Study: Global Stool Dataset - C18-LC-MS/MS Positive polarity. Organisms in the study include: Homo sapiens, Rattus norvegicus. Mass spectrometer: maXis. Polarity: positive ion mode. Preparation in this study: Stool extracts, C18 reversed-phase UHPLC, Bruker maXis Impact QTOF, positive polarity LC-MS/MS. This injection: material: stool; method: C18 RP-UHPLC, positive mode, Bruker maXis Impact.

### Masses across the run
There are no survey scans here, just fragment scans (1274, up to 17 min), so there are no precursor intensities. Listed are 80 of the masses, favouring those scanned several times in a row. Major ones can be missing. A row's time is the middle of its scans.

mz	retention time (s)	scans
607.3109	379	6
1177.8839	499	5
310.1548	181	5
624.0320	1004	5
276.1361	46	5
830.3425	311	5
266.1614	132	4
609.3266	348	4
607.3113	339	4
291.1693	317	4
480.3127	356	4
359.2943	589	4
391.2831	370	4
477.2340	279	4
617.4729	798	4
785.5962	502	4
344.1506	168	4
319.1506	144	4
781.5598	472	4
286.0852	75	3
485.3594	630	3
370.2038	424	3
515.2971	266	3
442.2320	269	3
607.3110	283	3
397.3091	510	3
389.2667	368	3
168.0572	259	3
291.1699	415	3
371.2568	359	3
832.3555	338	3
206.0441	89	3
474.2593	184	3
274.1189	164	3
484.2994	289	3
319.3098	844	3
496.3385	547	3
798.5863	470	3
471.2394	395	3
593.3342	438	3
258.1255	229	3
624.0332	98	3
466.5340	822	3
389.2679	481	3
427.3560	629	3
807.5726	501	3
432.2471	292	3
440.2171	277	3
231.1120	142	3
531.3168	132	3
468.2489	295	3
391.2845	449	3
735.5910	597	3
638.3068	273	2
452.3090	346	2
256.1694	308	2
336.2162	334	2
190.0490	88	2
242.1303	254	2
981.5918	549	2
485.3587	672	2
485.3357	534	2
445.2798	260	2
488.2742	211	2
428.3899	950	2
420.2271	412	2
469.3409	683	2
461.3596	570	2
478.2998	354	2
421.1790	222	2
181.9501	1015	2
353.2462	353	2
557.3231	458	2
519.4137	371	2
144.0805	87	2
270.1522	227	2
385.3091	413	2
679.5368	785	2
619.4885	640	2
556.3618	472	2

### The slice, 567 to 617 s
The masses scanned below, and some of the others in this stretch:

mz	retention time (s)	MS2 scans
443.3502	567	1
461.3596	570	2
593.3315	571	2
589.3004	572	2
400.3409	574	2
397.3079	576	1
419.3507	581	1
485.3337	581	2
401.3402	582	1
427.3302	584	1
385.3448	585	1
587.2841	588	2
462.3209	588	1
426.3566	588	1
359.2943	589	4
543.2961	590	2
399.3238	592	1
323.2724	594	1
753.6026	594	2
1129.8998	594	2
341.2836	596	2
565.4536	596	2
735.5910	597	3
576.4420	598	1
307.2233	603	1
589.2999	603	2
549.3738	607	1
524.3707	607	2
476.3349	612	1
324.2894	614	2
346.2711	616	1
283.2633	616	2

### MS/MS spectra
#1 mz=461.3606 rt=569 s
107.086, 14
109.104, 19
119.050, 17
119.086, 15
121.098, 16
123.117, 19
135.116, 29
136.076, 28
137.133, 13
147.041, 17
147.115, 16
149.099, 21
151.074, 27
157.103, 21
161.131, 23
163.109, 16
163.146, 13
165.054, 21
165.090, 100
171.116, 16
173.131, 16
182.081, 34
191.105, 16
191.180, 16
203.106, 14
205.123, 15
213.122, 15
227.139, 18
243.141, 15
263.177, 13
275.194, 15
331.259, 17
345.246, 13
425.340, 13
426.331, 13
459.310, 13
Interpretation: Composition C29H49O4+; not identified further.

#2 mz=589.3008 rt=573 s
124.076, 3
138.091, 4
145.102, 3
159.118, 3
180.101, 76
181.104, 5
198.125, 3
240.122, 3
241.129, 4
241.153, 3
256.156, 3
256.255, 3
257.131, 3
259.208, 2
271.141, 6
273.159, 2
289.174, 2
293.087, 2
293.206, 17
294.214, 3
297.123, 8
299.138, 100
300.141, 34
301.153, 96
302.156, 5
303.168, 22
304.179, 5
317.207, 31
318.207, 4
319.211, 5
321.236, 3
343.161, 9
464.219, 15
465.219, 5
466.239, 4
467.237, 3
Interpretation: [M+H]+ of C33H40N4O6; a weak lead is C=CC1=C(C)C(Cc2[nH]c(Cc3[nH]c(C=C4NC(=O)C(C)=C4CC)c(C)c3CCC(=O)O)c(CCC(=O)O)c2C)NC1=O or something close to it. Likely class: Tetrapyrroles and derivatives.
Assigned peaks: 343.161: C14H23N4O6+; 317.207: C15H29N2O5+; 304.179: C20H22N3+; 303.168: C17H23N2O3+; 301.153: C17H21N2O3+; 299.138: C17H19N2O3+; 297.123: C17H17N2O3+; 293.206: C13H29N2O5+; 180.101: C10H14NO2+; 138.091: C8H12NO+

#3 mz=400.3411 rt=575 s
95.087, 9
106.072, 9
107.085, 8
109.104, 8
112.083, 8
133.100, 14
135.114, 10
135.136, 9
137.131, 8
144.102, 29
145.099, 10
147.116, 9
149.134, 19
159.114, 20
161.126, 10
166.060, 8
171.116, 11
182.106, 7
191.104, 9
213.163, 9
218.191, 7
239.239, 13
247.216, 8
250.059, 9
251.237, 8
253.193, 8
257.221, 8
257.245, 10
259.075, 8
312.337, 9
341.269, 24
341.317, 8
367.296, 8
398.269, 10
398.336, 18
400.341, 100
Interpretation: Composition C23H46NO4+; not identified further.

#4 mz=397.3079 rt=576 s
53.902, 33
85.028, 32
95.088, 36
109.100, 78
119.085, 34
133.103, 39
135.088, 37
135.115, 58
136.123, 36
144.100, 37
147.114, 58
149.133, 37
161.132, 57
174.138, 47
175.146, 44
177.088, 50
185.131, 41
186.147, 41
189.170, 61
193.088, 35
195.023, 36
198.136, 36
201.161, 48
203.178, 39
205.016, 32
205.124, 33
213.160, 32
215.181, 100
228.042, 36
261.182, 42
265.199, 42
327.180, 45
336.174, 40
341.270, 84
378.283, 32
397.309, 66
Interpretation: Best ion formula, uncertain: C27H41O2+. Much of the strong signal is not assigned to this ion.

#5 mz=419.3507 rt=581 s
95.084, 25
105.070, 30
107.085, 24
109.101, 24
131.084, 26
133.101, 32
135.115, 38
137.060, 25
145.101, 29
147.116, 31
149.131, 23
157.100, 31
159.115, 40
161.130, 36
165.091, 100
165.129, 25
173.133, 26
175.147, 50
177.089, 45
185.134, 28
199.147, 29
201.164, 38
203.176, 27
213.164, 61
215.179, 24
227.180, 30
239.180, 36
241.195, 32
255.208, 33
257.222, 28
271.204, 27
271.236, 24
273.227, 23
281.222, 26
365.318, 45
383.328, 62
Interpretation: Composition C27H47O3+; not identified further. Likely class: Steroids and steroid derivatives.
Assigned peaks: 383.328: C27H43O+ (loss of 2 H2O); 365.318: C27H41+ (loss of 3 H2O); 227.180: C17H23+; 215.179: C16H23+; 213.164: C16H21+; 201.164: C15H21+; 199.147: C15H19+; 175.147: C13H19+; 173.133: C13H17+; 165.091: C10H13O2+; 159.115: C12H15+; 157.100: C12H13+; 149.131: C11H17+; 147.116: C11H15+; 145.101: C11H13+; 137.060: C8H9O2+; 135.115: C10H15+; 133.101: C10H13+; 131.084: C10H11+; 109.101: C8H13+; 107.085: C8H11+; 105.070: C8H9+; 95.084: C7H11+

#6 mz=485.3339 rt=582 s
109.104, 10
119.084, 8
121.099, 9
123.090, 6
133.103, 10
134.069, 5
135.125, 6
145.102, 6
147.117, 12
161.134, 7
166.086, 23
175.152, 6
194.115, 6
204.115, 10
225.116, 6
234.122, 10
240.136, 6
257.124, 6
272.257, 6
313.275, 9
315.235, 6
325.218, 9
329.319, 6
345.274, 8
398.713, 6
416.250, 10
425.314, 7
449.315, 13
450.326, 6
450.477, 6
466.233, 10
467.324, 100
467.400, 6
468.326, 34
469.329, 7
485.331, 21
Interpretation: Best ion formula, uncertain: C29H45N2O4+. This scan alone may not settle the call.
Assigned peaks: 485.331: C29H45N2O4+ precursor; 467.324: C29H43N2O3+ (loss of H2O); 449.315: C29H41N2O2+ (loss of 2 H2O); 425.314: C27H41N2O2+ (loss of C2H4O2); 345.274: C18H37N2O4+; 329.319: C24H41+; 272.257: C16H34NO2+; 240.136: C16H18NO+; 166.086: C9H12NO2+; 147.117: C11H15+; 119.084: C9H11+

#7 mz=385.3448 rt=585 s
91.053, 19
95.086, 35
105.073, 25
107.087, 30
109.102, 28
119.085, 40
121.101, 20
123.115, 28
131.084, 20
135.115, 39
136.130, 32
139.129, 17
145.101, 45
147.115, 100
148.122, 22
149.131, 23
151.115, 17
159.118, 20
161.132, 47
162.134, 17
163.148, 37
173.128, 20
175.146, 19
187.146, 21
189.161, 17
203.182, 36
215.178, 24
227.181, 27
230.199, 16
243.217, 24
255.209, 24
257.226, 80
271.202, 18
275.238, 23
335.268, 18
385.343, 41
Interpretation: Composition C27H45O+; not identified further. Much of the strong signal is not assigned to this ion.

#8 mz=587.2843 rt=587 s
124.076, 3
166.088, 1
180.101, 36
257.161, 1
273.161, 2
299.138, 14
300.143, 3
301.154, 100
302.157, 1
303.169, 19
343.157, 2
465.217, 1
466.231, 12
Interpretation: Ion C33H39N4O6+, likely [M+H]+ of C33H38N4O6; structure open. Likely class: Tetrapyrroles and derivatives.
Assigned peaks: 466.231: C26H32N3O5+; 303.169: C17H23N2O3+; 301.154: C17H21N2O3+; 299.138: C17H19N2O3+; 180.101: C10H14NO2+

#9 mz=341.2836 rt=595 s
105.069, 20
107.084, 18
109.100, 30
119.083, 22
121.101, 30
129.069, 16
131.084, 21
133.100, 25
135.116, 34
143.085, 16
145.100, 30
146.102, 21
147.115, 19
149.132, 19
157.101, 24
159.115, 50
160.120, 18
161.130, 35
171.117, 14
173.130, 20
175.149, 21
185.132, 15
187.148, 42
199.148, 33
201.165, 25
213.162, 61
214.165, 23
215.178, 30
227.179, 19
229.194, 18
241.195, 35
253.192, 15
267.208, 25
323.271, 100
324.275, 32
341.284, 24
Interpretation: Ion C24H37O+, likely [M+H-2H2O]+ of C24H40O3; structure open. Likely class: Steroids and steroid derivatives.
Candidates, with the chance of each: CC(CCC=O)C1CCC2C3C(O)CC4CCCCC4(C)C3CC(O)C12C as [M+H-2H2O]+: 6%; CC(CCC=O)C1CCC2C3CCC4CC(=O)CCC4(C)C3CCC12C as [M+H-H2O]+: 5%; Lithocholic acid, CC(CCC(=O)O)C1CCC2C3CCC4CC(O)CCC4(C)C3CCC12C as [M+H-2H2O]+: 4%; CC(CCC=O)C1CCC2C3CC(O)C4CC(O)CCC4(C)C3CCC12C as [M+H-2H2O]+: 3%; something else: 82%
Assigned peaks: 341.284: C24H37O+ precursor; 323.271: C24H35+ (loss of H2O); 267.208: C20H27+ (loss of C4H10O); 241.195: C18H25+; 229.194: C17H25+; 227.179: C17H23+; 215.178: C16H23+; 213.162: C16H21+; 199.148: C15H19+; 187.148: C14H19+; 185.132: C14H17+; 171.117: C13H15+; 159.115: C12H15+; 157.101: C12H13+; 149.132: C11H17+; 147.115: C11H15+; 145.100: C11H13+; 143.085: C11H11+; 135.116: C10H15+; 133.100: C10H13+; 129.069: C10H9+; 121.101: C9H13+; 105.069: C8H9+

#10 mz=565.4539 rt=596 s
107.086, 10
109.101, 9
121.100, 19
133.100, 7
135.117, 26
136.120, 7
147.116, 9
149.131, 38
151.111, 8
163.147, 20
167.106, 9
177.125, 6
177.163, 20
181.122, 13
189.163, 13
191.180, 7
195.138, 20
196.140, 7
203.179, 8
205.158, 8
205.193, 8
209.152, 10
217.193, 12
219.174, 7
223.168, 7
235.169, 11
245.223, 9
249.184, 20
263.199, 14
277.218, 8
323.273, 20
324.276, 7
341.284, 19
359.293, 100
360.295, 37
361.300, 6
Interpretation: Low-mass fragments fit 163.147 C12H19+, 149.131 C11H17+, 147.116 C11H15+, 135.117 C10H15+, 133.100 C10H13+, 121.100 C9H13+, 109.101 C8H13+.

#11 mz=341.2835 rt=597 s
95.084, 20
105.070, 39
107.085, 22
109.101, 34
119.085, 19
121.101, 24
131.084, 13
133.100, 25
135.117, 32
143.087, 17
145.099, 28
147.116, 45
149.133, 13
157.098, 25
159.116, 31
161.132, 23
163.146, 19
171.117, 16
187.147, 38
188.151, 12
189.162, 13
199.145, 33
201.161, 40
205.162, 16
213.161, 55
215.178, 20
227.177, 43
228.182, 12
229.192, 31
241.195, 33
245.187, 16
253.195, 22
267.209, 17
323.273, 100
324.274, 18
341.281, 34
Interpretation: Composition C24H37O+; not identified further. Likely class: Steroids and steroid derivatives.
Candidates, with the chance of each: CC(CCC=O)C1CCC2C3CCC4CC(O)CCC4(C)C3=CCC12C as [M+H-H2O]+: 4%; CC(=O)CCCC1CCC2C3CC=C4CC(O)CCC4(C)C3CCC12C as [M+H-H2O]+: 3%; Lithocholic acid, CC(CCC(=O)O)C1CCC2C3CCC4CC(O)CCC4(C)C3CCC12C as [M+H-2H2O]+: 3%; something else: 90%
Assigned peaks: 341.281: C24H37O+ precursor; 323.273: C24H35+ (loss of H2O); 267.209: C20H27+ (loss of C4H10O); 253.195: C19H25+ (loss of C5H12O); 241.195: C18H25+; 215.178: C16H23+; 187.147: C14H19+; 161.132: C12H17+; 159.116: C12H15+; 147.116: C11H15+; 135.117: C10H15+; 133.100: C10H13+; 121.101: C9H13+; 119.085: C9H11+; 109.101: C8H13+; 107.085: C8H11+; 105.070: C8H9+; 95.084: C7H11+

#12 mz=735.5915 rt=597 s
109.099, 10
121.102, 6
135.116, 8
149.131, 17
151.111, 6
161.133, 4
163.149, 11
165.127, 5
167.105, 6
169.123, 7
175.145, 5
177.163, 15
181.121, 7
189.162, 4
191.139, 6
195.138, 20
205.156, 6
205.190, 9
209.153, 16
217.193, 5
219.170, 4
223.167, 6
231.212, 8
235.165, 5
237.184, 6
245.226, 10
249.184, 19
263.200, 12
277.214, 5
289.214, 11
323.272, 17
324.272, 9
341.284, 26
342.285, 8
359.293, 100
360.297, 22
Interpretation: [M+H]+ of C48H78O5; a weak lead is CC(CCC(=O)OC1CCC2(C)C(CCC3C2CCC2(C)C(C(C)CCC(=O)O)CCC32)C1)C1CCC2C3CCC4CC(O)CCC4(C)C3CCC12C or something close to it.
Candidates for C48H78O5 [M+H]+, with the chance of each: CC(CCC(=O)OC1CCC2(C)C(CCC3C2CCC2(C)C(C(C)CCC(=O)O)CCC32)C1)C1CCC2C3CCC4CC(O)CCC4(C)C3CCC12C: 25%; CC(CCC(=O)OC(=O)CCC(C)C1CCC2C3CCC4CC(O)CCC4(C)C3CCC12C)C1CCC2C3CCC4CC(O)CCC4(C)C3CCC12C: 4%; something else: 71%
Assigned peaks: 359.293: C24H39O2+; 341.284: C24H37O+; 323.272: C24H35+; 289.214: C19H29O2+; 277.214: C18H29O2+; 263.200: C17H27O2+; 249.184: C16H25O2+; 245.226: C18H29+; 237.184: C15H25O2+; 223.167: C14H23O2+; 217.193: C16H25+; 209.153: C13H21O2+; 195.138: C12H19O2+; 189.162: C14H21+; 181.121: C11H17O2+; 177.163: C13H21+; 167.105: C10H15O2+; 165.127: C11H17O+; 161.133: C12H17+; 151.111: C10H15O+; 149.131: C11H17+; 135.116: C10H15+; 121.102: C9H13+

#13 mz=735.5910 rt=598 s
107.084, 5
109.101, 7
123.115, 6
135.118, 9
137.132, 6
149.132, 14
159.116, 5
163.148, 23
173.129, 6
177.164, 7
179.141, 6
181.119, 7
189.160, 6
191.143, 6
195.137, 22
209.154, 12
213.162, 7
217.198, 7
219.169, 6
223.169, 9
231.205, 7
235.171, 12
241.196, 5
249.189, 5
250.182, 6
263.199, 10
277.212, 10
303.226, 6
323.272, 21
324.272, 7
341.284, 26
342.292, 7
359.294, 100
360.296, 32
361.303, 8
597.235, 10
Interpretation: [M+H]+ of C48H78O5; a weak lead is CC(CCC(=O)OC1CCC2(C)C(CCC3C2CCC2(C)C(C(C)CCC(=O)O)CCC32)C1)C1CCC2C3CCC4CC(O)CCC4(C)C3CCC12C or something close to it.
Candidates for C48H78O5 [M+H]+, with the chance of each: CC(CCC(=O)OC1CCC2(C)C(CCC3C2CCC2(C)C(C(C)CCC(=O)O)CCC32)C1)C1CCC2C3CCC4CC(O)CCC4(C)C3CCC12C: 25%; CC(CCC(=O)OC(=O)CCC(C)C1CCC2C3CCC4CC(O)CCC4(C)C3CCC12C)C1CCC2C3CCC4CC(O)CCC4(C)C3CCC12C: 4%; something else: 71%
Assigned peaks: 359.294: C24H39O2+; 341.284: C24H37O+; 323.272: C24H35+; 263.199: C17H27O2+; 223.169: C14H23O2+; 213.162: C16H21+; 209.154: C13H21O2+; 195.137: C12H19O2+; 191.143: C13H19O+; 163.148: C12H19+; 159.116: C12H15+; 149.132: C11H17+; 137.132: C10H17+; 109.101: C8H13+; 107.084: C8H11+

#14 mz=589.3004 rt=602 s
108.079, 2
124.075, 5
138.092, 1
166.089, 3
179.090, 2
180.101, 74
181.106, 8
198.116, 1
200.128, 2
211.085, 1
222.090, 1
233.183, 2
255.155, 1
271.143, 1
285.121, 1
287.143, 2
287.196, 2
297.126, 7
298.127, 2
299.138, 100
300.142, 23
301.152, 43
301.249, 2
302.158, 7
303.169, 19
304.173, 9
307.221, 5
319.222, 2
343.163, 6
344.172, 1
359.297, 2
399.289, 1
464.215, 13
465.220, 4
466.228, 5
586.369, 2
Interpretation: [M+H]+ of C33H40N4O6; a weak lead is C=CC1=C(C)C(Cc2[nH]c(Cc3[nH]c(C=C4NC(=O)C(C)=C4CC)c(C)c3CCC(=O)O)c(CCC(=O)O)c2C)NC1=O or something close to it. Likely class: Tetrapyrroles and derivatives.
Assigned peaks: 464.215: C26H30N3O5+; 343.163: C19H23N2O4+; 307.221: C14H31N2O5+; 303.169: C17H23N2O3+; 301.152: C17H21N2O3+; 299.138: C17H19N2O3+; 297.126: C22H17O+; 180.101: C10H14NO2+; 124.075: C7H10NO+

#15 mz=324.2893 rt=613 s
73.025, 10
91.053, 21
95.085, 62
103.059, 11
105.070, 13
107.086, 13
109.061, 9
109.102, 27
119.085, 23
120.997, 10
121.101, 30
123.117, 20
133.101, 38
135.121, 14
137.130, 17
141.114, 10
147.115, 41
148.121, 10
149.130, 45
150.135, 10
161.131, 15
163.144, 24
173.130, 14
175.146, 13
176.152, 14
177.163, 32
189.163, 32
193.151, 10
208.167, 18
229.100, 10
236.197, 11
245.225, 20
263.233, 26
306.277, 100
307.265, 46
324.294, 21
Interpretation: Ion C20H38NO2+, likely [M+H]+ of C20H37NO2; structure open.
Assigned peaks: 306.277: C20H36NO+ (loss of H2O); 245.225: C18H29+; 208.167: C13H22NO+; 177.163: C13H21+; 175.146: C13H19+; 161.131: C12H17+; 133.101: C10H13+; 123.117: C9H15+; 121.101: C9H13+; 119.085: C9H11+; 109.102: C8H13+; 107.086: C8H11+; 105.070: C8H9+; 95.085: C7H11+; 91.053: C7H7+

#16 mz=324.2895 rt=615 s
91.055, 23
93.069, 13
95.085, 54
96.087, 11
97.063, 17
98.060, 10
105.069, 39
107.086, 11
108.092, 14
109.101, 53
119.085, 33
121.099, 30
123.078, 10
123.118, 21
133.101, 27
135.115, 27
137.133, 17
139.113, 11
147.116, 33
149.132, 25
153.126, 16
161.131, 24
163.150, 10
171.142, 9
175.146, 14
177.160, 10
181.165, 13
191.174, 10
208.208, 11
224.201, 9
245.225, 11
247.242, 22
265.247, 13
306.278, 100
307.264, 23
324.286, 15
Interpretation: A weak lead: NAE 18:2, C20H37NO2, [M+H]+.
Assigned peaks: 324.286: C20H38NO2+ precursor; 306.278: C20H36NO+ (loss of H2O); 247.242: C18H31+ (loss of C2H7NO2); 245.225: C18H29+; 224.201: C14H26NO+; 175.146: C13H19+; 153.126: C10H17O+; 149.132: C11H17+; 147.116: C11H15+; 135.115: C10H15+; 133.101: C10H13+; 119.085: C9H11+; 109.101: C8H13+; 107.086: C8H11+; 105.069: C8H9+; 98.060: C5H8NO+; 95.085: C7H11+; 93.069: C7H9+

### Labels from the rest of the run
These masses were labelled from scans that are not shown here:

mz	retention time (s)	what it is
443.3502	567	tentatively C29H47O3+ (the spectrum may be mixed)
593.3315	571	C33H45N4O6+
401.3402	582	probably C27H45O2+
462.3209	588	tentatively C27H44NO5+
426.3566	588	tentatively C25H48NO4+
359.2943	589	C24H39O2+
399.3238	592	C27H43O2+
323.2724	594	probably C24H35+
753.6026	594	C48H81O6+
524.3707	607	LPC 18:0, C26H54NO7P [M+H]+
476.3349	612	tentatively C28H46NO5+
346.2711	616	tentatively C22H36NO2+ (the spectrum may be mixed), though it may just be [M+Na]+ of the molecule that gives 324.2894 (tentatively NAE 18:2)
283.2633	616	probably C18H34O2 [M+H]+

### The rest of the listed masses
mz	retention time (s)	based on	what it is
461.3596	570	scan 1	probably C29H49O4+
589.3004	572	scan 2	tentatively C=CC1=C(C)C(Cc2[nH]c(Cc3[nH]c(C=C4NC(=O)C(C)=C4CC)c(C)c3CCC(=O)O)c(CCC(=O)O)c2C)NC1=O or an isomer, C33H40N4O6 [M+H]+
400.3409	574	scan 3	probably C23H46NO4+
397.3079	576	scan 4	tentatively C27H41O2+ (the spectrum may be mixed)
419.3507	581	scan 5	C27H47O3+
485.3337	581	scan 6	tentatively C29H45N2O4+
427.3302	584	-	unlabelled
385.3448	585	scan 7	probably C27H45O+ (the spectrum may be mixed)
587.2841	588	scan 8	probably C33H38N4O6 [M+H]+
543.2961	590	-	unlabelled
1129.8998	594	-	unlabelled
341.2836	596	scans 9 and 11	probably C24H40O3 [M+H-2H2O]+
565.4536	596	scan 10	unlabelled
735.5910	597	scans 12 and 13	tentatively CC(CCC(=O)OC1CCC2(C)C(CCC3C2CCC2(C)C(C(C)CCC(=O)O)CCC32)C1)C1CCC2C3CCC4CC(O)CCC4(C)C3CCC12C or an isomer, C48H78O5 [M+H]+
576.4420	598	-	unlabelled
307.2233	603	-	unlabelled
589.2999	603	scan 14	tentatively C=CC1=C(C)C(Cc2[nH]c(Cc3[nH]c(C=C4NC(=O)C(C)=C4CC)c(C)c3CCC(=O)O)c(CCC(=O)O)c2C)NC1=O or an isomer, C33H40N4O6 [M+H]+
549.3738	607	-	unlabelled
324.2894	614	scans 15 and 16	tentatively NAE 18:2, C20H37NO2 [M+H]+